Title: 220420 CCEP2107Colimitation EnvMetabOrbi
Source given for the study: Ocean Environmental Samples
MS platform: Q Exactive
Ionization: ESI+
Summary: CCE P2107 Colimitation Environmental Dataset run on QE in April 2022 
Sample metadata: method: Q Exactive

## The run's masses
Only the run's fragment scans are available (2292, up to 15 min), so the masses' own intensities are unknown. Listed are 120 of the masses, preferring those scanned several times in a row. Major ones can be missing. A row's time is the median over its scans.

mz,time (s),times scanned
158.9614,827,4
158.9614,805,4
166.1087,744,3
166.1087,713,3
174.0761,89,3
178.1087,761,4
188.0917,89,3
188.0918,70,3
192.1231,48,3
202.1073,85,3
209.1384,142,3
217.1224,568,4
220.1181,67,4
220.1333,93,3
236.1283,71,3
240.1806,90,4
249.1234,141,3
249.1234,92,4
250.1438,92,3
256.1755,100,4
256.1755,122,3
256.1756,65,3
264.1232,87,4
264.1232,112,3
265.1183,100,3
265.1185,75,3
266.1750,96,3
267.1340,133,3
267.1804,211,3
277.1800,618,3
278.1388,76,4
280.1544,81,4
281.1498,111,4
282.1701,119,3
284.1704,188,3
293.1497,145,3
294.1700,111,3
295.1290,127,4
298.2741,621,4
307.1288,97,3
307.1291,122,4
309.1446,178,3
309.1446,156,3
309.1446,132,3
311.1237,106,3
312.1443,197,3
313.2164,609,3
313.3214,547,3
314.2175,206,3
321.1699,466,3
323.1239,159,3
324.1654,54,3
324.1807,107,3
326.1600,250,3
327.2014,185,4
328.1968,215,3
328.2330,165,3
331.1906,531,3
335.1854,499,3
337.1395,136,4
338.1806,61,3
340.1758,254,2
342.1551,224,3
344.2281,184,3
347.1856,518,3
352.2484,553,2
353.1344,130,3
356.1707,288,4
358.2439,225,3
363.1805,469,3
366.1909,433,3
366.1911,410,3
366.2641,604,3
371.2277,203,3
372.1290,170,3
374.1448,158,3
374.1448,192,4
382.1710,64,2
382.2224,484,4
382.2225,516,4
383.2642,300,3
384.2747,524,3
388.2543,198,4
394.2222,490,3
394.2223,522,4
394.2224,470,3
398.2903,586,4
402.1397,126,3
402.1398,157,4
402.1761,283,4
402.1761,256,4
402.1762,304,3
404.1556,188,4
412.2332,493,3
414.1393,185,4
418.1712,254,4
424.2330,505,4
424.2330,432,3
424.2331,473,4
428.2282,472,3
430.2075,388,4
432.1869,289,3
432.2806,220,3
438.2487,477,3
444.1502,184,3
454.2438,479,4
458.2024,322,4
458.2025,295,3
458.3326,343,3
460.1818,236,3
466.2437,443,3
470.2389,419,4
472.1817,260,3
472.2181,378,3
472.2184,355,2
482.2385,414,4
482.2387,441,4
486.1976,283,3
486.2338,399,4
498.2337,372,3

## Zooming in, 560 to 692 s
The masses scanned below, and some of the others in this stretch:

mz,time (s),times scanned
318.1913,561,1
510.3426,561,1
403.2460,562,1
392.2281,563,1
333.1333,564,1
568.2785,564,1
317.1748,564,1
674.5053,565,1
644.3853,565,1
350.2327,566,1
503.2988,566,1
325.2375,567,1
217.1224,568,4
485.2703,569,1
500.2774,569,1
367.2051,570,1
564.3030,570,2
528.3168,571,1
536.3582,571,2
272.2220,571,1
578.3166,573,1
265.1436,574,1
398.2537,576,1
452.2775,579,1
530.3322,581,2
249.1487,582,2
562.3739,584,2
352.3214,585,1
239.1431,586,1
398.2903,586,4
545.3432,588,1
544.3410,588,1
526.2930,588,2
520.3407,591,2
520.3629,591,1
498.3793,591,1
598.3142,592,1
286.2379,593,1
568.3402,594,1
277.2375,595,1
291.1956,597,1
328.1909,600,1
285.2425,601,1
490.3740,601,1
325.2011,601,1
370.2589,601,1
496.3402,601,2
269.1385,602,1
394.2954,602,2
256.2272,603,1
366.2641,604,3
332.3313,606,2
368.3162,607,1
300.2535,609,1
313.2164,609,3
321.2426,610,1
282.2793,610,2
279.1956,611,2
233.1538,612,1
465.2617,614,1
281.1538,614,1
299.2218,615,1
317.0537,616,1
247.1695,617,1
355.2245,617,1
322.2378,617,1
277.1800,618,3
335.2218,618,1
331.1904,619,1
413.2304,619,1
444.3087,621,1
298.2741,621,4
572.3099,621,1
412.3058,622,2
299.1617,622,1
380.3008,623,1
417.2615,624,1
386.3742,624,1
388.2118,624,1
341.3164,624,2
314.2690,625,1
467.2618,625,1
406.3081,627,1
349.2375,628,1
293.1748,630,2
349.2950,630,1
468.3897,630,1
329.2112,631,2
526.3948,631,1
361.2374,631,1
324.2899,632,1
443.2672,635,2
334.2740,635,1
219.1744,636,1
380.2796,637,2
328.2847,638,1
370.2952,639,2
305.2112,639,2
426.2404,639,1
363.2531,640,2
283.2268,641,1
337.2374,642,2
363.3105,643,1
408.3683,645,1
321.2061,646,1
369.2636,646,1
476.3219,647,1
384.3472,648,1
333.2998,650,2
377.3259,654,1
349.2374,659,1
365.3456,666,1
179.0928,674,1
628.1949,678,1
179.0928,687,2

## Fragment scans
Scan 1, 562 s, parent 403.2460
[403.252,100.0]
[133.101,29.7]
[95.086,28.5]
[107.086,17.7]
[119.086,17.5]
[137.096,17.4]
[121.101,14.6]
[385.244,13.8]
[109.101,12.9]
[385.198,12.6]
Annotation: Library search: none. Formula: undetermined. Low-mass fragments fit 137.096 C9H13O+, 133.101 C10H13+, 121.101 C9H13+, 119.086 C9H11+, 109.101 C8H13+, 107.086 C8H11+, 95.086 C7H11+.

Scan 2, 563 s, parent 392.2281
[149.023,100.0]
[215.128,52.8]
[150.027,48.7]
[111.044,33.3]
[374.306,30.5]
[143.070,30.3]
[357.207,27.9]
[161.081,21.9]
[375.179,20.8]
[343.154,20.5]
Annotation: Composition C18H34NO8+; not identified further. A better scan would help confirm this. Some main peaks are unassigned, so the spectrum may be mixed.

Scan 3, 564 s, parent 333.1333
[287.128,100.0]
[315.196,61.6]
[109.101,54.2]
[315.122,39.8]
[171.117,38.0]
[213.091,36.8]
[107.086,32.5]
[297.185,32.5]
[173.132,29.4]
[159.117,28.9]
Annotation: Likely formula C18H20O6 ([M+H]+, ion C18H21O6+).
Annotated peaks:
m/z 315.122 C18H19O5+ (H2O lost)
m/z 287.128 C17H19O4+ (CH2O2 lost)
m/z 213.091 C14H13O2+
m/z 173.132 C13H17+
m/z 171.117 C13H15+
m/z 159.117 C12H15+
m/z 109.101 C8H13+
m/z 107.086 C8H11+

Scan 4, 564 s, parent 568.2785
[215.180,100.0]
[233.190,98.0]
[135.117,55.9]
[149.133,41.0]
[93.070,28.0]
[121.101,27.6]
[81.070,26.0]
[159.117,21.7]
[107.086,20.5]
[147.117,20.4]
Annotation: Tentatively the lipid SQMG 16:3 (C25H42O11S, [M+NH4]+).
Annotated peaks:
m/z 233.190 C16H25O+
m/z 215.180 C16H23+
m/z 159.117 C12H15+
m/z 149.133 C11H17+
m/z 147.117 C11H15+
m/z 135.117 C10H15+
m/z 121.101 C9H13+
m/z 107.086 C8H11+
m/z 93.070 C7H9+
m/z 81.070 C6H9+

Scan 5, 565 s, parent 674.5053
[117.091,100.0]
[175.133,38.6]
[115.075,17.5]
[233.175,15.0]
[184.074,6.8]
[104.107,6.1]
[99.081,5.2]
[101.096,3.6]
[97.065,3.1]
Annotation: Likely PPG (11), CC(O)COC(C)COC(C)COC(C)COC(C)COC(C)COC(C)COC(C)COC(C)COC(C)COC(C)CO or a close isomer (C33H68O12, [M+NH4]+). Class: Organooxygen compounds.
Annotated peaks:
m/z 233.175 C12H25O4+
m/z 175.133 C9H19O3+
m/z 117.091 C6H13O2+
m/z 115.075 C6H11O2+
m/z 99.081 C6H11O+
Ranked candidates for C33H68O12 [M+NH4]+:
PPG (11), CC(O)COC(C)COC(C)COC(C)COC(C)COC(C)COC(C)COC(C)COC(C)COC(C)COC(C)CO, p=0.43
not listed, p=0.57

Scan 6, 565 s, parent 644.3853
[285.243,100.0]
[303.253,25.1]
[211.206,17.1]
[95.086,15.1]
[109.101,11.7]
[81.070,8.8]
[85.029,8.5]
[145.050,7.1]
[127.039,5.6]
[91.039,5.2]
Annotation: Best ion formula, uncertain: C29H58NO14+.
Annotated peaks:
m/z 303.253 C17H35O4+
m/z 285.243 C17H33O3+
m/z 211.206 C14H27O+
m/z 145.050 C6H9O4+
m/z 127.039 C6H7O3+
m/z 109.101 C8H13+
m/z 95.086 C7H11+
m/z 91.039 C3H7O3+
m/z 85.029 C4H5O2+
m/z 81.070 C6H9+

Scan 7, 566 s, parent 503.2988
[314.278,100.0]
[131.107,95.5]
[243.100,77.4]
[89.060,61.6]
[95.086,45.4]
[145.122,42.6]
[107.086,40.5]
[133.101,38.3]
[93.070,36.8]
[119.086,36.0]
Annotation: Likely formula C22H47O10P ([M+H]+, ion C22H48O10P+). A better scan would help confirm this.
Annotated peaks:
m/z 243.100 C8H20O6P+
m/z 145.122 C8H17O2+
m/z 133.101 C10H13+
m/z 131.107 C7H15O2+
m/z 119.086 C9H11+
m/z 107.086 C8H11+
m/z 95.086 C7H11+
m/z 93.070 C7H9+
m/z 89.060 C4H9O2+
Ranked candidates for C22H47O10P [M+H]+:
CCCCOCCOCCOP(=O)(OCCOCCOCCC)OCCOCCOCCC (in silico), p=0.17
not listed, p=0.83

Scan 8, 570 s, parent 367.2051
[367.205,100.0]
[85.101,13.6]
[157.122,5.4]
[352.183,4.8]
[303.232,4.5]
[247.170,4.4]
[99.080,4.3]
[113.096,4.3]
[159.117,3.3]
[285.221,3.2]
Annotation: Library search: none. Candidate ion formulas, none certain: C19H31N2O3S+ 0.55. The first would be C19H30N2O3S as [M+H]+. Under C19H31N2O3S+: assigned product ions: 247.170 C16H23O2+, 159.117 C12H15+, 157.122 C9H17O2+, 113.096 C7H13O+, 99.080 C6H11O+, 85.101 C6H13+.

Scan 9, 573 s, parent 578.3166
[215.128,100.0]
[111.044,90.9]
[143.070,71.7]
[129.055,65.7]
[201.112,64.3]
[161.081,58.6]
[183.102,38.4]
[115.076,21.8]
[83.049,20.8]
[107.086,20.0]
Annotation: Likely formula C27H44O12 ([M+NH4]+, ion C27H48NO12+). Class: Carboxylic acids and derivatives.
Annotated peaks:
m/z 215.128 C11H19O4+
m/z 201.112 C10H17O4+
m/z 183.102 C10H15O3+
m/z 161.081 C7H13O4+
m/z 143.070 C7H11O3+
m/z 129.055 C6H9O3+
m/z 115.076 C6H11O2+
m/z 111.044 C6H7O2+
m/z 107.086 C8H11+
m/z 83.049 C5H7O+
Ranked candidates for C27H44O12 [M+NH4]+:
COC(=O)CCCCC(=O)OCCCCOC(=O)CCCCC(=O)OCCCCOC(=O)CCCCC(=O)O (in silico), p=0.15
not listed, p=0.85

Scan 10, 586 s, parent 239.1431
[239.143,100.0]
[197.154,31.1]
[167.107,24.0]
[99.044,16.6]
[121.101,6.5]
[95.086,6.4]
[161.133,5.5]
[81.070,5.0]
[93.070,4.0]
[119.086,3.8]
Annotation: Composition C17H19O+; not identified further. A better scan would help confirm this.

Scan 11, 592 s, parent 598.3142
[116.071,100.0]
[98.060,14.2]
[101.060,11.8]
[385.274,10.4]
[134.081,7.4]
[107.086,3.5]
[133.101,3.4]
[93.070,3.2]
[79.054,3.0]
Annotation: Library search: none. Candidate ion formulas, none certain: C30H49NO9P+ 0.79. Under C30H49NO9P+: fragment formulas: 385.274 C25H37O3+, 134.081 C5H12NO3+, 116.071 C5H10NO2+, 101.060 C5H9O2+, 98.060 C5H8NO+.

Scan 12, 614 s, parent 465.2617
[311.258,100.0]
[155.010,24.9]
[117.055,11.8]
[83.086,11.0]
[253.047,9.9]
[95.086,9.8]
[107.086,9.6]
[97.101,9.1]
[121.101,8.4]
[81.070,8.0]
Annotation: Best ion formula, uncertain: C22H42O8P+.
Annotated peaks:
m/z 311.258 C19H35O3+
m/z 253.047 C8H14O7P+
m/z 155.010 C3H8O5P+
m/z 121.101 C9H13+
m/z 117.055 C5H9O3+
m/z 107.086 C8H11+
m/z 97.101 C7H13+
m/z 95.086 C7H11+
m/z 83.086 C6H11+
m/z 81.070 C6H9+

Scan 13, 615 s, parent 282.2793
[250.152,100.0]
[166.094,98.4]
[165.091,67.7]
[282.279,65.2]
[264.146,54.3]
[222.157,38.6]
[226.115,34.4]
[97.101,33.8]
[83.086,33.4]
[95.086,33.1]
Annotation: Composition C18H36NO+; not identified further.

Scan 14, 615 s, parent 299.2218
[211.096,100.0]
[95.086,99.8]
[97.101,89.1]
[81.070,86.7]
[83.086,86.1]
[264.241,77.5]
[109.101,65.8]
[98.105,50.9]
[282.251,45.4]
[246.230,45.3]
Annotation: Best ion formula, uncertain: C17H31O4+.
Annotated peaks:
m/z 109.101 C8H13+
m/z 97.101 C7H13+
m/z 95.086 C7H11+
m/z 83.086 C6H11+
m/z 81.070 C6H9+

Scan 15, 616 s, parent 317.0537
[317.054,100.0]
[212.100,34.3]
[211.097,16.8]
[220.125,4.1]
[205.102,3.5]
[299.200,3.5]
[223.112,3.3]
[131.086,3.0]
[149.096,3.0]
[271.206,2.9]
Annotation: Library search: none. Formula: undetermined.

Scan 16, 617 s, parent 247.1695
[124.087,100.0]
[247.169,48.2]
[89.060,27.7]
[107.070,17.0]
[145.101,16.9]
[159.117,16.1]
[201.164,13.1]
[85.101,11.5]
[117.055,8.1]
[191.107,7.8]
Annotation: Composition C16H23O2+; not identified further.

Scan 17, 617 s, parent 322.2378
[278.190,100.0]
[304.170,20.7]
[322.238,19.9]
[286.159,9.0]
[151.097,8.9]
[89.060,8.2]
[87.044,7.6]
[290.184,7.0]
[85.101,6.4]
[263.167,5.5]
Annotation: Likely formula C19H28O3 ([M+NH4]+, ion C19H32NO3+). Some main peaks are unassigned, so the spectrum may be mixed.

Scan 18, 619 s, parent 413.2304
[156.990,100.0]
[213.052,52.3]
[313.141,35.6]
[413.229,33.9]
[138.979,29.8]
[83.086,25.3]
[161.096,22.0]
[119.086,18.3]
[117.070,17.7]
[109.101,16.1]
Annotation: Best ion formula, uncertain: C18H38O8P+.
Annotated peaks:
m/z 413.229 C18H38O8P+ (precursor)
m/z 313.141 C12H26O7P+
m/z 213.052 C6H14O6P+
m/z 161.096 C11H13O+
m/z 156.990 C2H6O6P+
m/z 138.979 C2H4O5P+
m/z 119.086 C9H11+
m/z 117.070 C9H9+
m/z 109.101 C8H13+
m/z 83.086 C6H11+

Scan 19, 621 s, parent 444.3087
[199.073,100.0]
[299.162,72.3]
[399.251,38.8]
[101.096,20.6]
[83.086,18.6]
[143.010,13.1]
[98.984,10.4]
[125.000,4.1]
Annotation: Likely formula C20H43O7P ([M+NH4]+, ion C20H47NO7P+).
Annotated peaks:
m/z 399.251 C18H40O7P+ (C2H7N lost)
m/z 299.162 C12H28O6P+
m/z 199.073 C6H16O5P+
m/z 143.010 C2H8O5P+
m/z 125.000 C2H6O4P+
m/z 101.096 C6H13O+
m/z 98.984 H4O4P+
m/z 83.086 C6H11+
Ranked candidates for C20H43O7P [M+NH4]+:
CCCCCCOCCOP(=O)(OCCOCCCC)OCCOCCCC (in silico), p=0.10
not listed, p=0.90

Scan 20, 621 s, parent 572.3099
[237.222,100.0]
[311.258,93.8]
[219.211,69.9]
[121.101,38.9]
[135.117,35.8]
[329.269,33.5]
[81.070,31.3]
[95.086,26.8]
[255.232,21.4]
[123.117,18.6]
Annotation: Likely the lipid SQMG 16:1 (C25H46O11S, [M+NH4]+).
Annotated peaks:
m/z 329.269 C19H37O4+
m/z 311.258 C19H35O3+
m/z 255.232 C16H31O2+
m/z 237.222 C16H29O+
m/z 219.211 C16H27+
m/z 135.117 C10H15+
m/z 123.117 C9H15+
m/z 121.101 C9H13+
m/z 95.086 C7H11+
m/z 81.070 C6H9+

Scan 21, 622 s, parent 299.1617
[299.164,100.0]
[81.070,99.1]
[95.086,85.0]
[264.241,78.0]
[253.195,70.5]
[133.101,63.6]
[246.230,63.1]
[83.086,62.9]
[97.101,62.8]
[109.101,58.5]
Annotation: Composition C17H24NaO3+; not identified further. This ion alone may not settle the call.
Annotated peaks:
m/z 299.164 C17H24NaO3+ (precursor)
m/z 133.101 C10H13+
m/z 109.101 C8H13+
m/z 97.101 C7H13+
m/z 95.086 C7H11+
m/z 83.086 C6H11+
m/z 81.070 C6H9+

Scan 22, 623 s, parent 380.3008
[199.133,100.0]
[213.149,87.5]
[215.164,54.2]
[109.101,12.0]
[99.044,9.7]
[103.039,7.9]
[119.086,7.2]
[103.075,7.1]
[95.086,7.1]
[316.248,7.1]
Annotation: Likely formula C19H38O6 ([M+NH4]+, ion C19H42NO6+). Some main peaks are unassigned, so the spectrum may be mixed.

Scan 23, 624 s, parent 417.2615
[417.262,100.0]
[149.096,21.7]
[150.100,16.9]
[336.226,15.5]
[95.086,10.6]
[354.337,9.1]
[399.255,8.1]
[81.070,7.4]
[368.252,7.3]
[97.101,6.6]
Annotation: Best ion formula, uncertain: C23H38NaO5+.
Annotated peaks:
m/z 417.262 C23H38NaO5+ (precursor)
m/z 149.096 C10H13O+
m/z 97.101 C7H13+
m/z 95.086 C7H11+
m/z 81.070 C6H9+

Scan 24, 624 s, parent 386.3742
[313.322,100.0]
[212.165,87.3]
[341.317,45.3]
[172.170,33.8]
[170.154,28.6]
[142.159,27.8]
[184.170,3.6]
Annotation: Best ion formula, uncertain: C22H48N3O2+.
Annotated peaks:
m/z 341.317 C20H41N2O2+ (C2H7N lost)
m/z 313.322 C19H41N2O+ (C3H7NO lost)
m/z 212.165 C12H22NO2+
m/z 172.170 C10H22NO+
m/z 170.154 C10H20NO+
m/z 142.159 C9H20N+

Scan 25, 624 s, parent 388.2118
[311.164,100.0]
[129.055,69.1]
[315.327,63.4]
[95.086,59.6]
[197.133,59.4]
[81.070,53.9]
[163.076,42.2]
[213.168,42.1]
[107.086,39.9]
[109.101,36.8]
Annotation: Likely formula C22H26O5 ([M+NH4]+, ion C22H30NO5+).
Annotated peaks:
m/z 311.164 C20H23O3+ (C2H7NO2 lost)
m/z 197.133 C15H17+
m/z 163.076 C10H11O2+
m/z 129.055 C6H9O3+
m/z 109.101 C8H13+
m/z 107.086 C8H11+
m/z 95.086 C7H11+
m/z 81.070 C6H9+

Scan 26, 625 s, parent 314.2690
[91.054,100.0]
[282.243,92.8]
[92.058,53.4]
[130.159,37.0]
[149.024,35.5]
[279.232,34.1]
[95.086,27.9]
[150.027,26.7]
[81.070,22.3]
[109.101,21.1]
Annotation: Likely formula C18H35NO3 ([M+H]+, ion C18H36NO3+).
Annotated peaks:
m/z 282.243 C17H32NO2+ (CH4O lost)
m/z 279.232 C18H31O2+ (H2O + NH3 lost)
m/z 130.159 C8H20N+
m/z 109.101 C8H13+
m/z 95.086 C7H11+
m/z 91.054 C7H7+
m/z 81.070 C6H9+

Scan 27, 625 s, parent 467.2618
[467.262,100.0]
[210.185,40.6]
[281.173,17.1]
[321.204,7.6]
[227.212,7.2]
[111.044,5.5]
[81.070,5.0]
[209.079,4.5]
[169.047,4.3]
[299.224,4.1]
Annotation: Best ion formula, uncertain: C23H40NaO8+. This ion alone may not settle the call.

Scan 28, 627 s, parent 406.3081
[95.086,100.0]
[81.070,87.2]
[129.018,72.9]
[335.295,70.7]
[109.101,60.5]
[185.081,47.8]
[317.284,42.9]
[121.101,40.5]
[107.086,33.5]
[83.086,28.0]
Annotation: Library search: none. Candidate ion formulas, none certain: C21H45NO4P+ 0.49. Low-mass fragments fit 129.018 C5H5O4+, 121.101 C9H13+, 109.101 C8H13+, 107.086 C8H11+, 95.086 C7H11+, 83.086 C6H11+, 81.070 C6H9+.

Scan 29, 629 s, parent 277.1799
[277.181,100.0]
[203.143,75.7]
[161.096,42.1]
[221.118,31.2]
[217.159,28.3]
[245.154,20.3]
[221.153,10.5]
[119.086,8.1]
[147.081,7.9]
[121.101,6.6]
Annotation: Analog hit: Terrecyclic Acid | C=C1C(=O)CC2C3CCC(C(=O)O)C12CC3(C)C | [M+H]+ | delta +28.0313 | +C2H4. (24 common, 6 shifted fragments) Ion C17H25O3+, neutral C17H24O3. Treat the relationship as a lead only.
Annotated peaks:
m/z 277.181 C17H25O3+ (precursor)
m/z 221.118 C13H17O3+ (C4H8 lost)
m/z 217.159 C15H21O+ (C2H4O2 lost)
m/z 203.143 C14H19O+ (C3H6O2 lost)
m/z 161.096 C11H13O+
m/z 147.081 C10H11O+
m/z 121.101 C9H13+
m/z 119.086 C9H11+

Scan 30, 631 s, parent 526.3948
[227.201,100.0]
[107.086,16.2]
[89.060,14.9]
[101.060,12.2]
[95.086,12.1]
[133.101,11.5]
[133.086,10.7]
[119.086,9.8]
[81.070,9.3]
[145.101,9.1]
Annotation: Best ion formula, uncertain: C26H56NO9+. A better scan would help confirm this.
Annotated peaks:
m/z 227.201 C14H27O2+
m/z 145.101 C11H13+
m/z 133.101 C10H13+
m/z 133.086 C6H13O3+
m/z 119.086 C9H11+
m/z 107.086 C8H11+
m/z 101.060 C5H9O2+
m/z 95.086 C7H11+
m/z 89.060 C4H9O2+
m/z 81.070 C6H9+

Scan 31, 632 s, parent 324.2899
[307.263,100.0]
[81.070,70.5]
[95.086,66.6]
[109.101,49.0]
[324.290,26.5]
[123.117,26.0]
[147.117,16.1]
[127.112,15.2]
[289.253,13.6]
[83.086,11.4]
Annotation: Composition C20H38NO2+; not identified further.
Annotated peaks:
m/z 324.290 C20H38NO2+ (precursor)
m/z 307.263 C20H35O2+ (NH3 lost)
m/z 289.253 C20H33O+ (H2O + NH3 lost)
m/z 147.117 C11H15+
m/z 127.112 C8H15O+
m/z 123.117 C9H15+
m/z 109.101 C8H13+
m/z 95.086 C7H11+
m/z 83.086 C6H11+
m/z 81.070 C6H9+

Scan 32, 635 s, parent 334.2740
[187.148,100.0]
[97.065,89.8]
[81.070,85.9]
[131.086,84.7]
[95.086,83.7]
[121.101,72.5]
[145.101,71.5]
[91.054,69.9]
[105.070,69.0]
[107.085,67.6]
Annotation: Likely formula C21H32O2 ([M+NH4]+, ion C21H36NO2+).
Annotated peaks:
m/z 187.148 C14H19+
m/z 145.101 C11H13+
m/z 131.086 C10H11+
m/z 121.101 C9H13+
m/z 107.085 C8H11+
m/z 105.070 C8H9+
m/z 97.065 C6H9O+
m/z 95.086 C7H11+
m/z 91.054 C7H7+
m/z 81.070 C6H9+

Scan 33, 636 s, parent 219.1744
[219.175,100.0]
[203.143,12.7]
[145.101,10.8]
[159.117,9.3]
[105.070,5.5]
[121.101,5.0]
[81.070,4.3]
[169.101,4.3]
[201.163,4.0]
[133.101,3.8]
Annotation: Composition C15H23O+; not identified further.
Annotated peaks:
m/z 219.175 C15H23O+ (precursor)
m/z 203.143 C14H19O+ (CH4 lost)
m/z 201.163 C15H21+ (H2O lost)
m/z 159.117 C12H15+ (C3H8O lost)
m/z 145.101 C11H13+ (C4H10O lost)
m/z 133.101 C10H13+ (C5H10O lost)
m/z 121.101 C9H13+ (C6H10O lost)
m/z 105.070 C8H9+
m/z 81.070 C6H9+

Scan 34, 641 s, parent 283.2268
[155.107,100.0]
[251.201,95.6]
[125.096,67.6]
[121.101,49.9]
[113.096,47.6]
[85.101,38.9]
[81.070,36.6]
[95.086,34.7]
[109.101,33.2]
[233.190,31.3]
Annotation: Tentatively the lipid FA 16:2;O methyl ester (C17H30O3, [M+H]+).
Annotated peaks:
m/z 251.201 C16H27O2+ (CH4O lost)
m/z 233.190 C16H25O+
m/z 155.107 C9H15O2+
m/z 125.096 C8H13O+
m/z 121.101 C9H13+
m/z 113.096 C7H13O+
m/z 109.101 C8H13+
m/z 95.086 C7H11+
m/z 85.101 C6H13+
m/z 81.070 C6H9+

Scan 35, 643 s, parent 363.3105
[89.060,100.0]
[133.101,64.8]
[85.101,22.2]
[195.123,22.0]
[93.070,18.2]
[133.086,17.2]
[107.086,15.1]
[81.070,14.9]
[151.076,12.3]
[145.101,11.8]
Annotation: Likely 3,6,9,12-Tetraoxatetracosan-1-ol, CCCCCCCCCCCCOCCOCCOCCOCCO or a close isomer (C20H42O5, [M+H]+). Class: Organooxygen compounds.
Annotated peaks:
m/z 195.123 C8H19O5+
m/z 145.101 C11H13+
m/z 133.101 C10H13+
m/z 107.086 C8H11+
m/z 93.070 C7H9+
m/z 85.101 C6H13+
m/z 81.070 C6H9+
Ranked candidates for C20H42O5 [M+H]+:
3,6,9,12-Tetraoxatetracosan-1-ol, CCCCCCCCCCCCOCCOCCOCCOCCO, p=0.22
not listed, p=0.78

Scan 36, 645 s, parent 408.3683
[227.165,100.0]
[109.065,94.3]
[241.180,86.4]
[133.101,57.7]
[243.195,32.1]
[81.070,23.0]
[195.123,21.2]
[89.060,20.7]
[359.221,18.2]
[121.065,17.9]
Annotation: Likely formula C22H46O5 ([M+NH4]+, ion C22H50NO5+). A better scan would help confirm this.
Annotated peaks:
m/z 195.123 C8H19O5+
m/z 133.101 C10H13+
m/z 121.065 C8H9O+
m/z 109.065 C7H9O+
m/z 81.070 C6H9+
Ranked candidates for C22H46O5 [M+NH4]+:
2-[2-[2-(2-tetradecoxyethoxy)ethoxy]ethoxy]ethanol, CCCCCCCCCCCCCCOCCOCCOCCOCCO, p=0.27
not listed, p=0.73

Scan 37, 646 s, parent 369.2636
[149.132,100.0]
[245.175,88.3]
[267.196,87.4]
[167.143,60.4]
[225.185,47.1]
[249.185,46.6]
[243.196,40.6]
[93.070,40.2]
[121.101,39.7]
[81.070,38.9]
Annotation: Composition C21H37O5+; not identified further.
Annotated peaks:
m/z 267.196 C16H27O3+
m/z 249.185 C16H25O2+
m/z 245.175 C13H25O4+
m/z 243.196 C14H27O3+
m/z 225.185 C14H25O2+
m/z 167.143 C11H19O+
m/z 149.132 C11H17+
m/z 121.101 C9H13+
m/z 93.070 C7H9+
m/z 81.070 C6H9+

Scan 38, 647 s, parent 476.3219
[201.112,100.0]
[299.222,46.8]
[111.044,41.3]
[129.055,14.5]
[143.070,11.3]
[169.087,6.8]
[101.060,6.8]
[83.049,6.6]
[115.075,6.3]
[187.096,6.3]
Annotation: Composition C24H46NO8+; not identified further.
Annotated peaks:
m/z 299.222 C17H31O4+
m/z 201.112 C10H17O4+
m/z 187.096 C9H15O4+
m/z 169.087 C9H13O3+
m/z 143.070 C7H11O3+
m/z 129.055 C6H9O3+
m/z 115.075 C6H11O2+
m/z 111.044 C6H7O2+
m/z 101.060 C5H9O2+
m/z 83.049 C5H7O+

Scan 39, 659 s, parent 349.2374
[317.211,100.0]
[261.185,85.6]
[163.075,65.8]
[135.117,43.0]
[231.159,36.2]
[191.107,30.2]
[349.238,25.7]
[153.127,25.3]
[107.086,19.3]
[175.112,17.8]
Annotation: Likely formula C21H32O4 ([M+H]+, ion C21H33O4+).
Annotated peaks:
m/z 349.238 C21H33O4+ (precursor)
m/z 317.211 C20H29O3+ (CH4O lost)
m/z 261.185 C17H25O2+ (C4H8O2 lost)
m/z 231.159 C12H23O4+
m/z 191.107 C12H15O2+
m/z 175.112 C12H15O+
m/z 163.075 C10H11O2+
m/z 153.127 C10H17O+
m/z 135.117 C10H15+
m/z 107.086 C8H11+

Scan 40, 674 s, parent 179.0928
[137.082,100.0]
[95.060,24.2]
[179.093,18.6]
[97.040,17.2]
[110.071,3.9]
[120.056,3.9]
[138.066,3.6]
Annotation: Composition C8H11N4O+; not identified further.
Annotated peaks:
m/z 179.093 C8H11N4O+ (precursor)
m/z 137.082 C6H9N4+ (C2H2O lost)
m/z 97.040 C4H5N2O+ (C4H6N2 lost)
m/z 95.060 C5H7N2+ (C3H4N2O lost)

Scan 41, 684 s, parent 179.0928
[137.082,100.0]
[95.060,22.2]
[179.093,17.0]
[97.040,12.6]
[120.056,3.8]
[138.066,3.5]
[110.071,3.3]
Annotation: Composition C8H11N4O+; not identified further.
Annotated peaks:
m/z 179.093 C8H11N4O+ (precursor)
m/z 137.082 C6H9N4+ (C2H2O lost)
m/z 97.040 C4H5N2O+ (C4H6N2 lost)
m/z 95.060 C5H7N2+ (C3H4N2O lost)

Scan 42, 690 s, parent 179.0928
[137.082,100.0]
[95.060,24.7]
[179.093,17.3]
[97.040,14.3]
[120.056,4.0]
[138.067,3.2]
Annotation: Composition C8H11N4O+; not identified further.
Annotated peaks:
m/z 179.093 C8H11N4O+ (precursor)
m/z 137.082 C6H9N4+ (C2H2O lost)
m/z 120.056 C6H6N3+ (C2H5NO lost)
m/z 97.040 C4H5N2O+ (C4H6N2 lost)
m/z 95.060 C5H7N2+ (C3H4N2O lost)

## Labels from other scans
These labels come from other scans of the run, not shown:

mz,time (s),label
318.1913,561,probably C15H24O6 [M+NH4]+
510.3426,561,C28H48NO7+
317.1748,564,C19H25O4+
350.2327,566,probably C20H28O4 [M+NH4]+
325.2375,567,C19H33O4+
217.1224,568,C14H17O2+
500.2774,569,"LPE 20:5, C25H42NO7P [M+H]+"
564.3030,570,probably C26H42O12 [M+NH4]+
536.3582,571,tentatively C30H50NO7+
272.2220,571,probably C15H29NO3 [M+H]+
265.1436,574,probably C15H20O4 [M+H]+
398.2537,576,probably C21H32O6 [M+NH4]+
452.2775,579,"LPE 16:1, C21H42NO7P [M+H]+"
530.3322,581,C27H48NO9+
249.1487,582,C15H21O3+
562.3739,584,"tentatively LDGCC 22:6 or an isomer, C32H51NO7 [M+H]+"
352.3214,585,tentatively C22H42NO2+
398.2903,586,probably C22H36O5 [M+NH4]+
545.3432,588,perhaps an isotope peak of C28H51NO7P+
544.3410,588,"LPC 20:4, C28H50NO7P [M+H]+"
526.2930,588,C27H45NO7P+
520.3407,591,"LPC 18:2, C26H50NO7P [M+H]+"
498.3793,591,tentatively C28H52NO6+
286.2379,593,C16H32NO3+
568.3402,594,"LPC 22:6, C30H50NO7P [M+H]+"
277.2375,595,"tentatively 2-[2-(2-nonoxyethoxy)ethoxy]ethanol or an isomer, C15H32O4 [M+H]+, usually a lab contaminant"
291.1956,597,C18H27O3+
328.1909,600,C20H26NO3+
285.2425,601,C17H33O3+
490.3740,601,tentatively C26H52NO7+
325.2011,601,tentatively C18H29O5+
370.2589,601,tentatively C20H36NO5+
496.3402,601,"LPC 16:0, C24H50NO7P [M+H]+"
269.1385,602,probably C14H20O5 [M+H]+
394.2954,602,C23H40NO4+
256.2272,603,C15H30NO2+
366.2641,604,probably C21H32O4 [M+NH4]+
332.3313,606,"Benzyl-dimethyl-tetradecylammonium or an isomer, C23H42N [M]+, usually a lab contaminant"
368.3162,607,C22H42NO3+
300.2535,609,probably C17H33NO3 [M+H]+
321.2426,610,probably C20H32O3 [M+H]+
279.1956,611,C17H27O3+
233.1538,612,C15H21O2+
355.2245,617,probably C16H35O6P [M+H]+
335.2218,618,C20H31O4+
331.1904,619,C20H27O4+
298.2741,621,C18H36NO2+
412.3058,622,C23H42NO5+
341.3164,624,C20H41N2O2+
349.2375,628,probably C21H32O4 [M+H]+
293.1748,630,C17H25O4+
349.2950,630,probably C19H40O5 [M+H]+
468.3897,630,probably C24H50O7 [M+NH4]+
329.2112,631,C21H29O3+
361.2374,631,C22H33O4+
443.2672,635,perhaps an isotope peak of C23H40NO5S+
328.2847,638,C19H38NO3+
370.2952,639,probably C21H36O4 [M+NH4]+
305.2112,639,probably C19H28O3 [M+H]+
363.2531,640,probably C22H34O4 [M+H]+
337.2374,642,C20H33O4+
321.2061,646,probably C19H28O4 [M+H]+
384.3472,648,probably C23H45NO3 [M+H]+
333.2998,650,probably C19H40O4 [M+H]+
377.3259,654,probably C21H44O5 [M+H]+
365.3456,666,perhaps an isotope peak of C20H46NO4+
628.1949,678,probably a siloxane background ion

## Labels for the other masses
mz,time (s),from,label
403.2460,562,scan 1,unknown
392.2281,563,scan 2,probably C18H34NO8+ (the spectrum may be mixed)
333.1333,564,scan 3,probably C18H20O6 [M+H]+
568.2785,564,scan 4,"tentatively SQMG 16:3, C25H42O11S [M+NH4]+"
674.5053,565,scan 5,"likely PPG (11) or an isomer, C33H68O12 [M+NH4]+, usually a lab contaminant"
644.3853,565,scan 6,tentatively C29H58NO14+
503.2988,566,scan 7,probably C22H47O10P [M+H]+
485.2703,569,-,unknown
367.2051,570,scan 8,unknown
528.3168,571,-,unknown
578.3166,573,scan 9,probably C27H44O12 [M+NH4]+
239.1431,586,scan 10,probably C17H19O+
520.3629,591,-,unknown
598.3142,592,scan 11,unknown
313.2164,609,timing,probably [M+H-2H2O]+ of the molecule that gives 366.2641 (C21H32O4)
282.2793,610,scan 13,probably C18H36NO+
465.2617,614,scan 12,tentatively C22H42O8P+
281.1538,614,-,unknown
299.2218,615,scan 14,tentatively C17H31O4+
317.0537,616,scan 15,unknown
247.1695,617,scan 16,probably C16H23O2+
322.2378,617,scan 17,probably C19H28O3 [M+NH4]+ (the spectrum may be mixed)
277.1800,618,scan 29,probably C17H24O3 [M+H]+
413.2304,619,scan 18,tentatively C18H38O8P+
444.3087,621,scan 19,probably C20H43O7P [M+NH4]+
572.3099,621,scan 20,"likely SQMG 16:1, C25H46O11S [M+NH4]+"
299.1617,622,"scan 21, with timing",probably [M+Na]+ of the molecule that gives 277.1800 (C17H24O3)
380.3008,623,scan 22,probably C19H38O6 [M+NH4]+ (the spectrum may be mixed)
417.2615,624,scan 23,tentatively C23H38NaO5+
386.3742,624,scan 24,tentatively C22H48N3O2+
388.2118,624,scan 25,probably C22H26O5 [M+NH4]+
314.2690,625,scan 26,probably C18H35NO3 [M+H]+
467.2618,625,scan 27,tentatively C23H40NaO8+
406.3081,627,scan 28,unknown
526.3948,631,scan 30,tentatively C26H56NO9+
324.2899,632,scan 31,C20H38NO2+
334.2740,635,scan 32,probably C21H32O2 [M+NH4]+
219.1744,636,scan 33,C15H23O+
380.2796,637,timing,probably [M+NH4]+ of the molecule that gives 363.2531 (C22H34O4)
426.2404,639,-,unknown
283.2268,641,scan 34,"tentatively FA 16:2;O methyl ester, C17H30O3 [M+H]+"
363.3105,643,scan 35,"likely 3,6,9,12-Tetraoxatetracosan-1-ol or an isomer, C20H42O5 [M+H]+, usually a lab contaminant"
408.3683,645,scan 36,probably C22H46O5 [M+NH4]+
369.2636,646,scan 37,C21H37O5+
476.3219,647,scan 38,C24H46NO8+
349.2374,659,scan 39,probably C21H32O4 [M+H]+
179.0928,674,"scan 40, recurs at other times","C8H11N4O+ (perhaps background, or a peak's tail)"
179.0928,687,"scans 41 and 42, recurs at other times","C8H11N4O+ (perhaps background, or a peak's tail)"

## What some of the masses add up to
- At 604 s, 2 masses probably come from one molecule, C21H32O4: 366.2641 [M+NH4]+ and 313.2164 [M+H-2H2O]+.
- At 618 s, 2 masses probably come from one molecule, C17H24O3: 277.1800 [M+H]+ and 299.1617 [M+Na]+.
- At 640 s, 2 masses probably come from one molecule, C22H34O4: 363.2531 [M+H]+ and 380.2796 [M+NH4]+.